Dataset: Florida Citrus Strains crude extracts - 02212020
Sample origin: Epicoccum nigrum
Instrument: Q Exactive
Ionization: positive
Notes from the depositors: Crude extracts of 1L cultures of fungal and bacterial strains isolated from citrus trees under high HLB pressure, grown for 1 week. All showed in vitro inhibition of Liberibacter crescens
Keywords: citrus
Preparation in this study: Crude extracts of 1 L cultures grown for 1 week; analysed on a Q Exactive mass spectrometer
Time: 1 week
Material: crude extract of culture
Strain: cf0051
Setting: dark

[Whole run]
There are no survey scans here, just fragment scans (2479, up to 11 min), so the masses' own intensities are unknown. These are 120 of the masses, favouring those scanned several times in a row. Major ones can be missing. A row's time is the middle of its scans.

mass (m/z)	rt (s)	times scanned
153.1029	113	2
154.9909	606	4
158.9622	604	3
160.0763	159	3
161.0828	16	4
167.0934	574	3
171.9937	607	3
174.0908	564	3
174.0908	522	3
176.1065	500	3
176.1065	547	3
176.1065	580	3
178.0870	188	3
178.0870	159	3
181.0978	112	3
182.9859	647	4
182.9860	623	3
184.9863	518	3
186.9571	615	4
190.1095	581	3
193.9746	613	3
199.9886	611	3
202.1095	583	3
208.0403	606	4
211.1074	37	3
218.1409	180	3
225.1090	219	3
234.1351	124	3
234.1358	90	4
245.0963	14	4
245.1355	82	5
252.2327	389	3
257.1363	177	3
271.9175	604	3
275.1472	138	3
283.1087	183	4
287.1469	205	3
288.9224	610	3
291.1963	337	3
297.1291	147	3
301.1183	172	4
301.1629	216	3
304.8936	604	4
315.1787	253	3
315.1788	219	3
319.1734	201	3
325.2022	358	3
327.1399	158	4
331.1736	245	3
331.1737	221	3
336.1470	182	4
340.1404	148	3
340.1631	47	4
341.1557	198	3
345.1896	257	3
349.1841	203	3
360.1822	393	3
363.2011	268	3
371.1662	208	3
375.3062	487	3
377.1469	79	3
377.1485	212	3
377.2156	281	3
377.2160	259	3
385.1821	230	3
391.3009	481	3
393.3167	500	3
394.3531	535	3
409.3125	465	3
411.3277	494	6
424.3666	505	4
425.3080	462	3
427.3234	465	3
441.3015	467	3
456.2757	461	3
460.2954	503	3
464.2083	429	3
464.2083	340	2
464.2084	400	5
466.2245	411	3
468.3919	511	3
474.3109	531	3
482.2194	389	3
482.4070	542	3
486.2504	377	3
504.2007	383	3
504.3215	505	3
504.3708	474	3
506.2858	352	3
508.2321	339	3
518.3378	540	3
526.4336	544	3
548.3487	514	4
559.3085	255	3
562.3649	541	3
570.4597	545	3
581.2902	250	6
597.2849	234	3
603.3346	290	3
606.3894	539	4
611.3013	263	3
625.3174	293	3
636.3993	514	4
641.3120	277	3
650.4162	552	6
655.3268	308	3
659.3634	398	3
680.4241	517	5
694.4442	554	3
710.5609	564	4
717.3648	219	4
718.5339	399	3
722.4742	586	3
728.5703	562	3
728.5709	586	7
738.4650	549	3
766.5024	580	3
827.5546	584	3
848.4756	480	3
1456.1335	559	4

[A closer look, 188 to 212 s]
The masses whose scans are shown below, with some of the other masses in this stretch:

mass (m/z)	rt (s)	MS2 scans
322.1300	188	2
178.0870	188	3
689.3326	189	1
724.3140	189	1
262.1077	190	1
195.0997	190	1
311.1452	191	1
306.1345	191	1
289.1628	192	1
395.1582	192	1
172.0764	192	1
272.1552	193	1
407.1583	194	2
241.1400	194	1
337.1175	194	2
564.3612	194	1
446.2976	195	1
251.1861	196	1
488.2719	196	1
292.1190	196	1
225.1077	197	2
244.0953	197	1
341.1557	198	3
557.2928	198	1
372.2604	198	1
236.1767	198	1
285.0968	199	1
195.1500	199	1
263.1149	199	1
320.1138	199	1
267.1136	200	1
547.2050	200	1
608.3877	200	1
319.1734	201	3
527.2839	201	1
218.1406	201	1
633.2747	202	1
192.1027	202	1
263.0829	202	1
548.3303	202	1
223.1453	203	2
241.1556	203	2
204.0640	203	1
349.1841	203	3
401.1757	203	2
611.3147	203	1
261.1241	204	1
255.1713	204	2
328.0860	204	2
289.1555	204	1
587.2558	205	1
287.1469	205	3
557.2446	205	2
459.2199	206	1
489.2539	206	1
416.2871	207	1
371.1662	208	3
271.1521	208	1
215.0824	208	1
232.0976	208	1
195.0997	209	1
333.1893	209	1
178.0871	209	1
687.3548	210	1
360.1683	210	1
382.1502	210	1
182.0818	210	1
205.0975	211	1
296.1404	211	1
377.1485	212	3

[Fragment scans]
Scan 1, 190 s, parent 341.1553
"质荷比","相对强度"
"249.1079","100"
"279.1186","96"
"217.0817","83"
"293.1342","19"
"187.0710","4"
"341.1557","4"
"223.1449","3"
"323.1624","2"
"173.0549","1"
Ion C11H22N6NaO5+, likely [M+Na]+ of C11H22N6O5; structure open. Estimated probability 0.77.
Peak formulas, by exact mass:
  341.1557 precursor
  293.1342 C10H18N6NaO3+ (loss of CH4O2)
  279.1186 C9H16N6NaO3+ (loss of C2H6O2)
  249.1079 C8H14N6NaO2+ (loss of C3H8O3)
Structure candidates for C11H22N6O5 [M+Na]+, most likely first:
  COCNc1nc(N(CO)COC)nc(N(CO)COC)n1 0.20
  COCN(CO)c1nc(NCO)nc(N(COC)COC)n1 0.17
  none of these 0.63

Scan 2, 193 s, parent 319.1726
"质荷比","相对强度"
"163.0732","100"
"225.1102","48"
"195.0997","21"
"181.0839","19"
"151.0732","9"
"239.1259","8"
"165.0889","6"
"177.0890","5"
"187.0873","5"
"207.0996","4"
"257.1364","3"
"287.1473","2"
Elutes with scan 1, and together they fit one molecule, C11H22N6O5, as [M+Na]+ there and [M+H]+ here. Tentatively COCN(CO)c1nc(NCO)nc(N(COC)COC)n1 or a related isomer (C11H22N6O5, [M+H]+). Estimated probability 0.52.
Peak formulas, by exact mass:
  239.1259 C9H15N6O2+
  225.1102 C8H13N6O2+
  181.0839 C5H13N2O5+ (loss of C6H10N4)
  165.0889 C6H9N6+
Structure candidates for C11H22N6O5 [M+H]+, most likely first:
  COCN(CO)c1nc(NCO)nc(N(COC)COC)n1 0.30
  COCNc1nc(N(CO)COC)nc(N(CO)COC)n1 0.24
  none of these 0.46

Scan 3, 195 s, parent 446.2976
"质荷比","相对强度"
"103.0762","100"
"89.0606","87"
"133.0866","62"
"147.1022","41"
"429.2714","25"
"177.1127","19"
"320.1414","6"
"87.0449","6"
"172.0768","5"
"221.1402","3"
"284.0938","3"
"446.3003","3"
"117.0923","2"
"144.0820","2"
Ion C19H44NO10+, likely [M+NH4]+ of C19H40O10; structure open. Estimated probability 0.97. Likely class: Organooxygen compounds.
Peak formulas, by exact mass:
  446.3003 precursor
  429.2714 C19H41O10+ (loss of NH3)
  177.1127 C8H17O4+
  172.0768 C11H10NO+
  147.1022 C7H15O3+
  133.0866 C6H13O3+
  103.0762 C5H11O2+
  89.0606 C4H9O2+
  87.0449 C4H7O2+
Structure candidates for C19H40O10 [M+NH4]+, most likely first:
  nonaethylene glycol monomethyl ether, COCCOCCOCCOCCOCCOCCOCCOCCOCCO 0.50
  none of these 0.50

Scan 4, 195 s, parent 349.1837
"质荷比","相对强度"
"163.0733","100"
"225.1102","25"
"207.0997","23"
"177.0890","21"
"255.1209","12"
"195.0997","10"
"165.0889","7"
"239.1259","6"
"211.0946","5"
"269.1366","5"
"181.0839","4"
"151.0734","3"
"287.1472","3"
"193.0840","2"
Tentatively COCN(CO)c1nc(N(CO)CO)nc(N(COC)COC)n1 or a related isomer (C12H24N6O6, [M+H]+). Estimated probability 0.52. Likely class: Organonitrogen compounds.
Peak formulas, by exact mass:
  269.1366 C10H17N6O3+
  255.1209 C9H15N6O3+
  225.1102 C7H17N2O6+ (loss of C5H8N4)
  211.0946 C6H15N2O6+ (loss of C6H10N4)
  207.0997 C7H15N2O5+ (loss of C5H10N4O)
  177.0890 C7H9N6+
  163.0733 C6H7N6+

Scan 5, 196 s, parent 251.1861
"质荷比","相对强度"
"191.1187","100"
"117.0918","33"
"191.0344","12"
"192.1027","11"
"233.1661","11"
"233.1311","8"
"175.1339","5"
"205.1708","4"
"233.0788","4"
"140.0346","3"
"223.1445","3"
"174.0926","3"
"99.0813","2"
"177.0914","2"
The ion is C12H27O5+. This scan alone may not settle the call. Much of the strong signal is not assigned to this ion.

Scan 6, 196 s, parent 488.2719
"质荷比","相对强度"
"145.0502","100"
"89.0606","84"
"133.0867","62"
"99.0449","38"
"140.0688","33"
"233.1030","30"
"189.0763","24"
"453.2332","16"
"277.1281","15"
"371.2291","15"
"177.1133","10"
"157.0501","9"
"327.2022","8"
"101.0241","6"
Ion C20H42NO12+, likely [M+NH4]+ of C20H38O12; structure open. Estimated probability 0.98.
Peak formulas, by exact mass:
  371.2291 C16H35O9+ (loss of C4H7NO3)
  327.2022 C14H31O8+ (loss of C6H11NO4)
  233.1030 C10H17O6+
  189.0763 C8H13O5+
  177.1133 C8H17O4+
  157.0501 C7H9O4+
  145.0502 C6H9O4+
  133.0867 C6H13O3+
  101.0241 C4H5O3+
  99.0449 C5H7O2+
  89.0606 C4H9O2+
Structure candidates for C20H38O12 [M+NH4]+, most likely first:
  O=C(O)CCC(=O)OCCOCCOCCOCCOCCOCCOCCOCCO (in silico) 0.19
  none of these 0.81

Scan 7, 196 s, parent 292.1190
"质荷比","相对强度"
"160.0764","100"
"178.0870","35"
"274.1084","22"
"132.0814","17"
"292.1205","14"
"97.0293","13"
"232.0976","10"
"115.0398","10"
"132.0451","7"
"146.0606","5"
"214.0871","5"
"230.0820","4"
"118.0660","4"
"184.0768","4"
The ion is C15H18NO5+. Estimated probability 1.00.
Peak formulas, by exact mass:
  292.1205 precursor
  274.1084 C15H16NO4+ (loss of H2O)
  232.0976 C13H14NO3+ (loss of C2H4O2)
  230.0820 C13H12NO3+ (loss of C2H6O2)
  214.0871 C13H12NO2+ (loss of C2H6O3)
  178.0870 C10H12NO2+ (loss of C5H6O3)
  160.0764 C10H10NO+ (loss of C5H8O4)
  146.0606 C9H8NO+ (loss of C6H10O4)
  132.0814 C9H10N+ (loss of C6H8O5)
  132.0451 C8H6NO+ (loss of C7H12O4)
  115.0398 C5H7O3+ (loss of C10H11NO2)
  97.0293 C5H5O2+ (loss of C10H13NO3)

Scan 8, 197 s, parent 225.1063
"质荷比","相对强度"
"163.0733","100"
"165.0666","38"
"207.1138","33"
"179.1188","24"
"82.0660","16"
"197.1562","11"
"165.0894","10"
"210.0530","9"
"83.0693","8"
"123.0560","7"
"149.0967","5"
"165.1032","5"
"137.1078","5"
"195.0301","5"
Fragments with one fitting formula: 123.0560 C6H7N2O+, 82.0660 C5H8N+.

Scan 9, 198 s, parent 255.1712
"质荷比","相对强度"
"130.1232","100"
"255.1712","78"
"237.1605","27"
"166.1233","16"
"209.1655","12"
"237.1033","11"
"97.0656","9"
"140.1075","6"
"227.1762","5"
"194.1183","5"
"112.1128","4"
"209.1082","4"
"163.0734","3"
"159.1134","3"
Ion C13H23N2O3+, likely [M+H]+ of C13H22N2O3; structure open. Estimated probability 0.76. Likely class: Carboxylic acids and derivatives.
Peak formulas, by exact mass:
  255.1712 precursor
  237.1605 C13H21N2O2+ (loss of H2O)
  227.1762 C12H23N2O2+ (loss of CO)
  209.1655 C12H21N2O+ (loss of CH2O2)
  194.1183 C11H16NO2+ (loss of C2H7NO)
  166.1233 C10H16NO+ (loss of C3H7NO2)
  140.1075 C8H14NO+ (loss of C5H9NO2)
  130.1232 C7H16NO+ (loss of C6H7NO2)
  112.1128 C7H14N+ (loss of C6H9NO3)
  97.0656 C6H9O+ (loss of C7H14N2O2)

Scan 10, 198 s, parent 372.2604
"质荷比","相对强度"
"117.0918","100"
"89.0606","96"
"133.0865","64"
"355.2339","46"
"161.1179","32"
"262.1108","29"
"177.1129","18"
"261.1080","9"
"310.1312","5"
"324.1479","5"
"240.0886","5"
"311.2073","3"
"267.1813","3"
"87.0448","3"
Tentatively CCOCCOCCOCCOCCOCCOCCOCCO (C16H34O8, [M+NH4]+). Estimated probability 0.70. Likely class: Organooxygen compounds.
Peak formulas, by exact mass:
  355.2339 C16H35O8+ (loss of NH3)
  177.1129 C8H17O4+
  161.1179 C8H17O3+
  133.0865 C6H13O3+
  117.0918 C6H13O2+
  89.0606 C4H9O2+
Structure candidates for C16H34O8 [M+NH4]+, most likely first:
  CCOCCOCCOCCOCCOCCOCCOCCO 0.70
  none of these 0.30

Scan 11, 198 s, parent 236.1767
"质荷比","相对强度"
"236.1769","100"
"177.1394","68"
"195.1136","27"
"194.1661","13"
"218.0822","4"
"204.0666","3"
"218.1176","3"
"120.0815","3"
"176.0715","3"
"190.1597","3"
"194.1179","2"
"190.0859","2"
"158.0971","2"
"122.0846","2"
The ion is C13H22N3O+. Estimated probability 0.99.
Peak formulas, by exact mass:
  236.1769 precursor
  194.1661 C11H20N3+ (loss of C2H2O)
  177.1394 C11H17N2+ (loss of C2H5NO)
  120.0815 C8H10N+ (loss of C5H12N2O)

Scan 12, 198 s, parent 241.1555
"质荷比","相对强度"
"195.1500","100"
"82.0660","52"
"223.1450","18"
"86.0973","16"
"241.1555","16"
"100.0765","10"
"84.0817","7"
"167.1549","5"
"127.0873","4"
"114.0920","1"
The ion is C12H21N2O3+. Estimated probability 1.00. Likely class: Carboxylic acids and derivatives.
Peak formulas, by exact mass:
  241.1555 precursor
  223.1450 C12H19N2O2+ (loss of H2O)
  195.1500 C11H19N2O+ (loss of CH2O2)
  167.1549 C10H19N2+ (loss of C2H2O3)
  100.0765 C5H10NO+ (loss of C7H11NO2)
  86.0973 C5H12N+ (loss of C7H9NO3)
  84.0817 C5H10N+ (loss of C7H11NO3)
  82.0660 C5H8N+ (loss of C7H13NO3)

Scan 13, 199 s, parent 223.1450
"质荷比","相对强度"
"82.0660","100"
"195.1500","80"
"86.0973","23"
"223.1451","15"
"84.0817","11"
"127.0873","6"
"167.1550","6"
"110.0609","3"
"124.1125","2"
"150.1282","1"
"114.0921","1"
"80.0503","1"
The ion is C12H19N2O2+. Estimated probability 0.94. Likely class: Carboxylic acids and derivatives.
Peak formulas, by exact mass:
  223.1451 precursor
  195.1500 C11H19N2O+ (loss of CO)
  167.1550 C10H19N2+ (loss of C2O2)
  127.0873 C6H11N2O+ (loss of C6H8O)
  86.0973 C5H12N+ (loss of C7H7NO2)
  84.0817 C5H10N+ (loss of C7H9NO2)
  82.0660 C5H8N+ (loss of C7H11NO2)

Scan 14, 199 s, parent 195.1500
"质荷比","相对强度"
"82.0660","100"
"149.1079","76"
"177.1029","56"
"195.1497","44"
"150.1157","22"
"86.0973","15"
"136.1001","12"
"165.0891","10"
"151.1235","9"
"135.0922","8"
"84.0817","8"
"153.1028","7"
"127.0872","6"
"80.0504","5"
Tentative composition C11H19N2O+. Estimated probability 0.88.
Peak formulas, by exact mass:
  195.1497 precursor
  153.1028 C8H13N2O+ (loss of C3H6)
  151.1235 C9H15N2+ (loss of C2H4O)
  150.1157 C9H14N2+•
  149.1079 C9H13N2+ (loss of C2H6O)
  136.1001 C8H12N2+•
  135.0922 C8H11N2+ (loss of C3H8O)
  127.0872 C6H11N2O+ (loss of C5H8)
  86.0973 C5H12N+ (loss of C6H7NO)
  84.0817 C5H10N+ (loss of C6H9NO)
  82.0660 C5H8N+ (loss of C6H11NO)
  80.0504 C5H6N+ (loss of C6H13NO)

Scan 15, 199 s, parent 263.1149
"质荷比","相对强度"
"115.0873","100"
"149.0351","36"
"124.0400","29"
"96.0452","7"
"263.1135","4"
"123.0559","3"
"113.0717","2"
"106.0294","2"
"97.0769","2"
Ion C12H15N4O3+, likely [M+H]+ of C12H14N4O3; structure open. Estimated probability 0.95.
Peak formulas, by exact mass:
  263.1135 precursor
  149.0351 C7H5N2O2+ (loss of C5H10N2O)
  124.0400 C6H6NO2+ (loss of C6H9N3O)
  115.0873 C5H11N2O+ (loss of C7H4N2O2)
  96.0452 C5H6NO+ (loss of C7H9N3O2)
Structure candidates for C12H14N4O3 [M+H]+, most likely first:
  O=C(NC(=O)c1ccccn1)NC1CCCNC1=O (in silico) 0.11
  none of these 0.89

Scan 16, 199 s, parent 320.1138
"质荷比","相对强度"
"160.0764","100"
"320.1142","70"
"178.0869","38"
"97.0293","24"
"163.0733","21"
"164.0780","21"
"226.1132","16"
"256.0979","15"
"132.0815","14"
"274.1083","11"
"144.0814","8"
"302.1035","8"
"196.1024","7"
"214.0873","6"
Ion C16H18NO6+, likely [M+H]+ of C16H17NO6; structure open. Estimated probability 0.83.
Peak formulas, by exact mass:
  320.1142 precursor
  302.1035 C16H16NO5+ (loss of H2O)
  274.1083 C15H16NO4+ (loss of CH2O2)
  256.0979 C15H14NO3+ (loss of CH2O2 + H2O)
  214.0873 C13H12NO2+ (loss of C3H6O4)
  178.0869 C10H12NO2+ (loss of C6H6O4)
  160.0764 C10H10NO+ (loss of C6H8O5)
  144.0814 C10H10N+ (loss of C6H8O6)
  132.0815 C9H10N+ (loss of C7H8O6)
  97.0293 C5H5O2+

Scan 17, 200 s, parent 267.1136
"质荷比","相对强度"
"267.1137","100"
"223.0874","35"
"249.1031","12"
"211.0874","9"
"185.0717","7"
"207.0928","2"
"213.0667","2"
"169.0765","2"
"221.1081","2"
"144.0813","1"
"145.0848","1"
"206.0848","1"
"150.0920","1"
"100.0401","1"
The ion is C16H15N2O2+. Estimated probability 1.00.
Peak formulas, by exact mass:
  267.1137 precursor
  249.1031 C16H13N2O+ (loss of H2O)
  223.0874 C14H11N2O+ (loss of C2H4O)
  221.1081 C15H13N2+ (loss of CH2O2)
  213.0667 C12H9N2O2+ (loss of C4H6)
  211.0874 C13H11N2O+ (loss of C3H4O)
  207.0928 C14H11N2+ (loss of C2H4O2)
  185.0717 C11H9N2O+ (loss of C5H6O)
  169.0765 C11H9N2+ (loss of C5H6O2)

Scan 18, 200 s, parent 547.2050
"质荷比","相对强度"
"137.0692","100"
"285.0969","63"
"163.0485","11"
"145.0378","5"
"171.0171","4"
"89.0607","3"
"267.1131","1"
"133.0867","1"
Comes out with scan 15, and the two masses fit one molecule, C12H14N4O3, as [M+H]+ there and [2M+Na]+ here. The ion is then C24H28N8NaO6+.
Peak formulas, by exact mass:
  145.0378 C6H6N2NaO+
  137.0692 C5H10N2NaO+

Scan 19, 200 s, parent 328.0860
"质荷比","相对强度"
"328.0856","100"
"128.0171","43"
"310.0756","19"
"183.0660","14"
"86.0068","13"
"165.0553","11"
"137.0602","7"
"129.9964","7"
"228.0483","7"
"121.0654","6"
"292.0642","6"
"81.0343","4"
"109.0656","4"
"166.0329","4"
Ion C14H18NO6S+, likely [M+H]+ of C14H17NO6S; structure open. Estimated probability 0.84.
Peak formulas, by exact mass:
  328.0856 precursor
  310.0756 C14H16NO5S+ (loss of H2O)
  228.0483 C13H10NOS+
  183.0660 C9H11O4+ (loss of C5H7NO2S)
  166.0329 C8H8NOS+ (loss of C6H10O5)
  165.0553 C9H9O3+ (loss of C5H9NO3S)
  137.0602 C8H9O2+ (loss of C6H9NO4S)
  129.9964 C4H4NO2S+ (loss of C10H14O4)
  128.0171 C5H6NOS+
  121.0654 C8H9O+
  109.0656 C7H9O+
  86.0068 C3H4NS+
  81.0343 C5H5O+

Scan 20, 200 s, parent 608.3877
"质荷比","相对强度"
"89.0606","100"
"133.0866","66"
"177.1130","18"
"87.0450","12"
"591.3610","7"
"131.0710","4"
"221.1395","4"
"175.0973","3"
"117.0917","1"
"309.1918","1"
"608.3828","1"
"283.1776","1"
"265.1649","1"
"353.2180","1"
Tentative: HO-PEG13-OH (C26H54O14, [M+NH4]+), OCCOCCOCCOCCOCCOCCOCCOCCOCCOCCOCCOCCOCCO, or a close isomer.
Peak formulas, by exact mass:
  608.3828 precursor
  309.1918 C14H29O7+
  221.1395 C10H21O5+
  177.1130 C8H17O4+
  133.0866 C6H13O3+
  117.0917 C6H13O2+
  89.0606 C4H9O2+
  87.0450 C4H7O2+

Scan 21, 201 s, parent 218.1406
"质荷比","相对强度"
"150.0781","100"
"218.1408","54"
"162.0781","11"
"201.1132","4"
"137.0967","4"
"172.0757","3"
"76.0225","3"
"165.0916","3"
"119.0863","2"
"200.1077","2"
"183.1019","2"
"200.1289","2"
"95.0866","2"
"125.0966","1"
Ion C11H16N5+, likely [M+H]+ of C11H15N5; structure open. Estimated probability 0.97.
Peak formulas, by exact mass:
  218.1408 precursor
  162.0781 C7H8N5+ (loss of C4H8)
  150.0781 C6H8N5+ (loss of C5H8)
Structure candidates for C11H15N5 [M+H]+, most likely first:
  7-methyl-N-(3-methylbut-2-enyl)purin-6-amine, CC(C)=CCNc1ncnc2ncn(C)c12 0.26
  9-methyl-N-(3-methylbut-2-enyl)purin-6-amine, CC(C)=CCNc1ncnc2c1ncn2C 0.23
  none of these 0.51

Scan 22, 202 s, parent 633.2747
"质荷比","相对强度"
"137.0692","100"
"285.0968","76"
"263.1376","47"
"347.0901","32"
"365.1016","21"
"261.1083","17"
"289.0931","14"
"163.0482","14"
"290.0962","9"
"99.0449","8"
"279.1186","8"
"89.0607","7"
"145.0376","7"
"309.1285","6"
Fragments with one fitting formula: 99.0449 C5H7O2+, 89.0607 C4H9O2+.

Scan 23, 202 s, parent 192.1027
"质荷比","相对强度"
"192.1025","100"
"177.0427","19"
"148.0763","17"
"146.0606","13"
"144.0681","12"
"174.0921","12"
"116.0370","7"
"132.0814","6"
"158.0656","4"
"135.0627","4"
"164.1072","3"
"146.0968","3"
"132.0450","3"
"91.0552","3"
The ion is C11H14NO2+. Estimated probability 0.99.
Peak formulas, by exact mass:
  192.1025 precursor
  174.0921 C11H12NO+ (loss of H2O)
  164.1072 C10H14NO+ (loss of CO)
  148.0763 C9H10NO+ (loss of C2H4O)
  146.0968 C10H12N+ (loss of CH2O2)
  146.0606 C9H8NO+ (loss of C2H6O)
  132.0814 C9H10N+ (loss of C2H4O2)
  132.0450 C8H6NO+ (loss of C3H8O)
  91.0552 C7H7+ (loss of C4H7NO2)

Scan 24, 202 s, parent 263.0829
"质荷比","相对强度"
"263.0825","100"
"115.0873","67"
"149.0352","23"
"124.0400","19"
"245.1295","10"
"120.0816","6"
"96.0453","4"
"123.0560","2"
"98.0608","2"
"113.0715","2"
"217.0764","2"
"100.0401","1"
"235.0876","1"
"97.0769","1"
Ranked ion formulas (unconfirmed): C16H11N2O2+ 0.83. If C16H11N2O2+: assigned ions: 149.0352 C7H5N2O2+, 124.0400 C6H6NO2+.

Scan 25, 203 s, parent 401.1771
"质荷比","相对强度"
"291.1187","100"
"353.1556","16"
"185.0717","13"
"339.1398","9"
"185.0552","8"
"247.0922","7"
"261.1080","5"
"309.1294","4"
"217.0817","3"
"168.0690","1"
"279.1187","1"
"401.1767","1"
Tentative composition C13H26N6NaO7+. Another ion of the same compound would help confirm this. Estimated probability 0.56.
Peak formulas, by exact mass:
  401.1767 precursor
  353.1556 C12H22N6NaO5+ (loss of CH4O2)
  339.1398 C11H20N6NaO5+ (loss of C2H6O2)
  247.0922 C7H16N2NaO6+ (loss of C6H10N4O)
  185.0717 C11H9N2O+

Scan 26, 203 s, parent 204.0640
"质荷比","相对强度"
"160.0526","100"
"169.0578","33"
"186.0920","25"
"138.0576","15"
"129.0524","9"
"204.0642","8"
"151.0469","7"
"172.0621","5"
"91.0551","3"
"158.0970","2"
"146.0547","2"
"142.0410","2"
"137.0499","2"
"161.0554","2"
The ion is C9H11NNaO3+. Another ion of the same compound would help confirm this. Much of the strong signal is not assigned to this ion.

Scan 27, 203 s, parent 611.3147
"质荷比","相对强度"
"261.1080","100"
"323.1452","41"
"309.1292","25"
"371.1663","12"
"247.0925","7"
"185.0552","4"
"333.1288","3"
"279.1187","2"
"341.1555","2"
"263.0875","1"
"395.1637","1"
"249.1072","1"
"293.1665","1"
Tentative composition C37H43N2O6+.

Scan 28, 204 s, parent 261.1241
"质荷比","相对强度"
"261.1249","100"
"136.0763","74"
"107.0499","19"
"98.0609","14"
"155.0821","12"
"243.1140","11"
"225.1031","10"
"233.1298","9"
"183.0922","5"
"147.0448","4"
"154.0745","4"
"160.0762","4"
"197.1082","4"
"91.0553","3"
Level 3: C14H16N2O3 | [M+H]+ | cyclo(tyrosyl-prolyl) or isomer | O=C1NC(Cc2ccc(O)cc2)C(=O)N2CCCC12. Class: Carboxylic acids and derivatives.
Peak formulas, by exact mass:
  261.1249 precursor
  233.1298 C13H17N2O2+ (loss of CO)
  155.0821 C7H11N2O2+ (loss of C7H6O)
  147.0448 C9H7O2+ (loss of C5H10N2O)
  136.0763 C8H10NO+ (loss of C6H7NO2)
  107.0499 C7H7O+ (loss of C7H10N2O2)
  98.0609 C5H8NO+ (loss of C9H9NO2)

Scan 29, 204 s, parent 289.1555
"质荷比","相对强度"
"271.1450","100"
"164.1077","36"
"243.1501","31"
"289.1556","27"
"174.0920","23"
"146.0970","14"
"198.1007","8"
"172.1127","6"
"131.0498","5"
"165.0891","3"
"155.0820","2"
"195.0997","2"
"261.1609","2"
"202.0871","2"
Ion C16H21N2O3+, likely [M+H]+ of C16H20N2O3; structure open. Estimated probability 0.98. Likely class: Carboxylic acids and derivatives.
Peak formulas, by exact mass:
  289.1556 precursor
  271.1450 C16H19N2O2+ (loss of H2O)
  243.1501 C15H19N2O+ (loss of CH2O2)
  174.0920 C11H12NO+ (loss of C5H9NO2)
  172.1127 C12H14N+ (loss of C4H7NO3)
  164.1077 C10H14NO+ (loss of C6H7NO2)
  146.0970 C10H12N+ (loss of C6H9NO3)
  131.0498 C9H7O+ (loss of C7H14N2O2)
Structure candidates for C16H20N2O3 [M+H]+, most likely first:
  O=C1C(Cc2ccccc2)N(CCO)C(=O)C2CCCN12 (in silico) 0.17
  none of these 0.83

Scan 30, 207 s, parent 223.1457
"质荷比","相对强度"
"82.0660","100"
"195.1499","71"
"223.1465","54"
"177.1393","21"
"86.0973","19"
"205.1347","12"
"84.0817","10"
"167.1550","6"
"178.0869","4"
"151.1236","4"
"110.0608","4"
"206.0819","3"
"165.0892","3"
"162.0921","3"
The ion is C12H19N2O2+. Estimated probability 0.94. Likely class: Carboxylic acids and derivatives.
Peak formulas, by exact mass:
  223.1465 precursor
  205.1347 C12H17N2O+ (loss of H2O)
  195.1499 C11H19N2O+ (loss of CO)
  178.0869 C10H12NO2+ (loss of C2H7N)
  177.1393 C11H17N2+ (loss of CH2O2)
  167.1550 C10H19N2+ (loss of C2O2)
  86.0973 C5H12N+ (loss of C7H7NO2)
  84.0817 C5H10N+ (loss of C7H9NO2)
  82.0660 C5H8N+ (loss of C7H11NO2)

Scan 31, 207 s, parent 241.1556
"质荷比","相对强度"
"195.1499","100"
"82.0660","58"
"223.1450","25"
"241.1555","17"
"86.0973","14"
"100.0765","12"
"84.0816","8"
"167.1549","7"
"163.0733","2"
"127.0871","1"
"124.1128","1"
The ion is C12H21N2O3+. Estimated probability 1.00. Likely class: Carboxylic acids and derivatives.
Peak formulas, by exact mass:
  241.1555 precursor
  223.1450 C12H19N2O2+ (loss of H2O)
  195.1499 C11H19N2O+ (loss of CH2O2)
  167.1549 C10H19N2+ (loss of C2H2O3)
  100.0765 C5H10NO+ (loss of C7H11NO2)
  86.0973 C5H12N+ (loss of C7H9NO3)
  84.0816 C5H10N+ (loss of C7H11NO3)
  82.0660 C5H8N+ (loss of C7H13NO3)

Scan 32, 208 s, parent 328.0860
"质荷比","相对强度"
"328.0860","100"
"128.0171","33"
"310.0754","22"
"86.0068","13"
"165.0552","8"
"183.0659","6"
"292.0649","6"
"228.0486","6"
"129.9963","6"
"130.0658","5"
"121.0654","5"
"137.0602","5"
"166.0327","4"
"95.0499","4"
Ion C14H18NO6S+, likely [M+H]+ of C14H17NO6S; structure open. Estimated probability 0.85.
Peak formulas, by exact mass:
  328.0860 precursor
  310.0754 C14H16NO5S+ (loss of H2O)
  292.0649 C14H14NO4S+ (loss of 2 H2O)
  228.0486 C13H10NOS+
  183.0659 C9H11O4+ (loss of C5H7NO2S)
  166.0327 C8H8NOS+ (loss of C6H10O5)
  165.0552 C9H9O3+ (loss of C5H9NO3S)
  137.0602 C8H9O2+ (loss of C6H9NO4S)
  130.0658 C9H8N+ (loss of C5H10O6S)
  129.9963 C4H4NO2S+ (loss of C10H14O4)
  128.0171 C5H6NOS+
  121.0654 C8H9O+
  95.0499 C6H7O+
  86.0068 C3H4NS+

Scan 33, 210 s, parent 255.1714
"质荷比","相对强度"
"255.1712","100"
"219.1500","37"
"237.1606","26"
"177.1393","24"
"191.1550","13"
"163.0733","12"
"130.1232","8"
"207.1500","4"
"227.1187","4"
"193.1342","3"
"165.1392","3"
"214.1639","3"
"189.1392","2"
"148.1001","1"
Ion C13H23N2O3+, likely [M+H]+ of C13H22N2O3; structure open. Estimated probability 0.97. Likely class: Diazines.
Peak formulas, by exact mass:
  255.1712 precursor
  237.1606 C13H21N2O2+ (loss of H2O)
  219.1500 C13H19N2O+ (loss of 2 H2O)
  207.1500 C12H19N2O+ (loss of CH4O2)
  193.1342 C11H17N2O+ (loss of C2H6O2)
  191.1550 C12H19N2+ (loss of CH2O2 + H2O)
  189.1392 C12H17N2+
  177.1393 C11H17N2+ (loss of C2H6O3)
  165.1392 C10H17N2+ (loss of C3H6O3)
  130.1232 C7H16NO+ (loss of C6H7NO2)

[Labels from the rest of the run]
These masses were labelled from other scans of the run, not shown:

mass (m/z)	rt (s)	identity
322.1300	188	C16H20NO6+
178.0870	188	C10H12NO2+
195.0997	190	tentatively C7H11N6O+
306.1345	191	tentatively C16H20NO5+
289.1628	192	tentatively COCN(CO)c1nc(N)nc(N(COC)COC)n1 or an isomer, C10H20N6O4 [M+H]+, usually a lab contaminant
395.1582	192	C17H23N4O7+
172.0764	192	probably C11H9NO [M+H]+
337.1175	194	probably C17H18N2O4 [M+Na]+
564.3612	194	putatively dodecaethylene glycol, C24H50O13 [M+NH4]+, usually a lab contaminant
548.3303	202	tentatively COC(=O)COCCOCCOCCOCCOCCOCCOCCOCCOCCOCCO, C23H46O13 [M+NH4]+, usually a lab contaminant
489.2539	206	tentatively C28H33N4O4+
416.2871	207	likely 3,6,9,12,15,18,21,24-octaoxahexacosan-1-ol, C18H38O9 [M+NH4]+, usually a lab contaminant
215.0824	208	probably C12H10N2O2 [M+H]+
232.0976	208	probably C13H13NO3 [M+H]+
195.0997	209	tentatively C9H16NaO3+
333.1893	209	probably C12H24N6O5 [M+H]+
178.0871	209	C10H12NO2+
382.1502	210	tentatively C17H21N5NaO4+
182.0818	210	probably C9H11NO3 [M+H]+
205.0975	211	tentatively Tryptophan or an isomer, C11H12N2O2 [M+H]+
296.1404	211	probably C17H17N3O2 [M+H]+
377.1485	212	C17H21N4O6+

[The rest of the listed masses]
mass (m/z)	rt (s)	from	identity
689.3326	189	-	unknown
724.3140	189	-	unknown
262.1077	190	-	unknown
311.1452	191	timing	probably [M+Na]+ of the molecule that gives 289.1628 (tentatively COCN(CO)c1nc(N)nc(N(COC)COC)n1 or an isomer), usually a lab contaminant
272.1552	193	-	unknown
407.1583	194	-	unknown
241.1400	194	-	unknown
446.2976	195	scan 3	probably C19H40O10 [M+NH4]+
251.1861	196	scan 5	probably C12H27O5+ (the spectrum may be mixed)
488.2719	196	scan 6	probably C20H38O12 [M+NH4]+
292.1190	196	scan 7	C15H18NO5+
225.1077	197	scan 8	unknown
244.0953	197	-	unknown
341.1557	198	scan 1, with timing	probably [M+Na]+ of the molecule that gives 319.1734 (tentatively COCN(CO)c1nc(NCO)nc(N(COC)COC)n1 or an isomer), usually a lab contaminant
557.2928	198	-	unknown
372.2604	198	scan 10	tentatively CCOCCOCCOCCOCCOCCOCCOCCO, C16H34O8 [M+NH4]+, usually a lab contaminant
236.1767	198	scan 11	C13H22N3O+
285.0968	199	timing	probably [M+Na]+ of the molecule that gives 263.1149 (C12H14N4O3)
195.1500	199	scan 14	tentatively C11H19N2O+
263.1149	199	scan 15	probably C12H14N4O3 [M+H]+
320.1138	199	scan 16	probably C16H17NO6 [M+H]+
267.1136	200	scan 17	C16H15N2O2+
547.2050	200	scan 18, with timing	probably [2M+Na]+ of the molecule that gives 263.1149 (C12H14N4O3)
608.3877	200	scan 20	tentatively HO-PEG13-OH or an isomer, C26H54O14 [M+NH4]+, usually a lab contaminant
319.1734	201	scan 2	tentatively COCN(CO)c1nc(NCO)nc(N(COC)COC)n1 or an isomer, C11H22N6O5 [M+H]+, usually a lab contaminant
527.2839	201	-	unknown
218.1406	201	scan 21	probably C11H15N5 [M+H]+
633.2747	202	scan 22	unknown
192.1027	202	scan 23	C11H14NO2+
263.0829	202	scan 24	unknown
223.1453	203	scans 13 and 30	C12H19N2O2+
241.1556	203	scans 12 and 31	C12H21N2O3+
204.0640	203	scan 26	probably C9H11NNaO3+ (the spectrum may be mixed)
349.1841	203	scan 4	tentatively COCN(CO)c1nc(N(CO)CO)nc(N(COC)COC)n1 or an isomer, C12H24N6O6 [M+H]+, usually a lab contaminant
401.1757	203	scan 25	tentatively C13H26N6NaO7+
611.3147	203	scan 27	tentatively C37H43N2O6+
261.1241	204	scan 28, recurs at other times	tentatively cyclo(tyrosyl-prolyl) or an isomer, C14H16N2O3 [M+H]+ (perhaps background, or a peak's tail)
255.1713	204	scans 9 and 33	probably C13H22N2O3 [M+H]+
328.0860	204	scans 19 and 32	probably C14H17NO6S [M+H]+
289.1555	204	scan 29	probably C16H20N2O3 [M+H]+
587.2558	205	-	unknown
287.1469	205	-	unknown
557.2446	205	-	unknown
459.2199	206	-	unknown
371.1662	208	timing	probably [M+Na]+ of the molecule that gives 349.1841 (tentatively COCN(CO)c1nc(N(CO)CO)nc(N(COC)COC)n1 or an isomer), usually a lab contaminant
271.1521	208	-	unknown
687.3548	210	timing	probably [2M+Na]+ of the molecule that gives 333.1893 (C12H24N6O5)
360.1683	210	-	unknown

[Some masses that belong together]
- At 192 s, 2 masses probably come from one molecule, tentatively COCN(CO)c1nc(N)nc(N(COC)COC)n1 or an isomer (C10H20N6O4), usually a lab contaminant: 289.1628 [M+H]+ and 311.1452 [M+Na]+.
- At 199 s, 3 masses probably come from one molecule, C12H14N4O3: 263.1149 [M+H]+, 285.0968 [M+Na]+ and 547.2050 [2M+Na]+.
- At 201 s, 2 masses probably come from one molecule, tentatively COCN(CO)c1nc(NCO)nc(N(COC)COC)n1 or an isomer (C11H22N6O5), usually a lab contaminant: 319.1734 [M+H]+ and 341.1557 [M+Na]+.
- At 203 s, 2 masses probably come from one molecule, tentatively COCN(CO)c1nc(N(CO)CO)nc(N(COC)COC)n1 or an isomer (C12H24N6O6), usually a lab contaminant: 349.1841 [M+H]+ and 371.1662 [M+Na]+.
- At 209 s, 2 masses probably come from one molecule, C12H24N6O5: 333.1893 [M+H]+ and 687.3548 [2M+Na]+.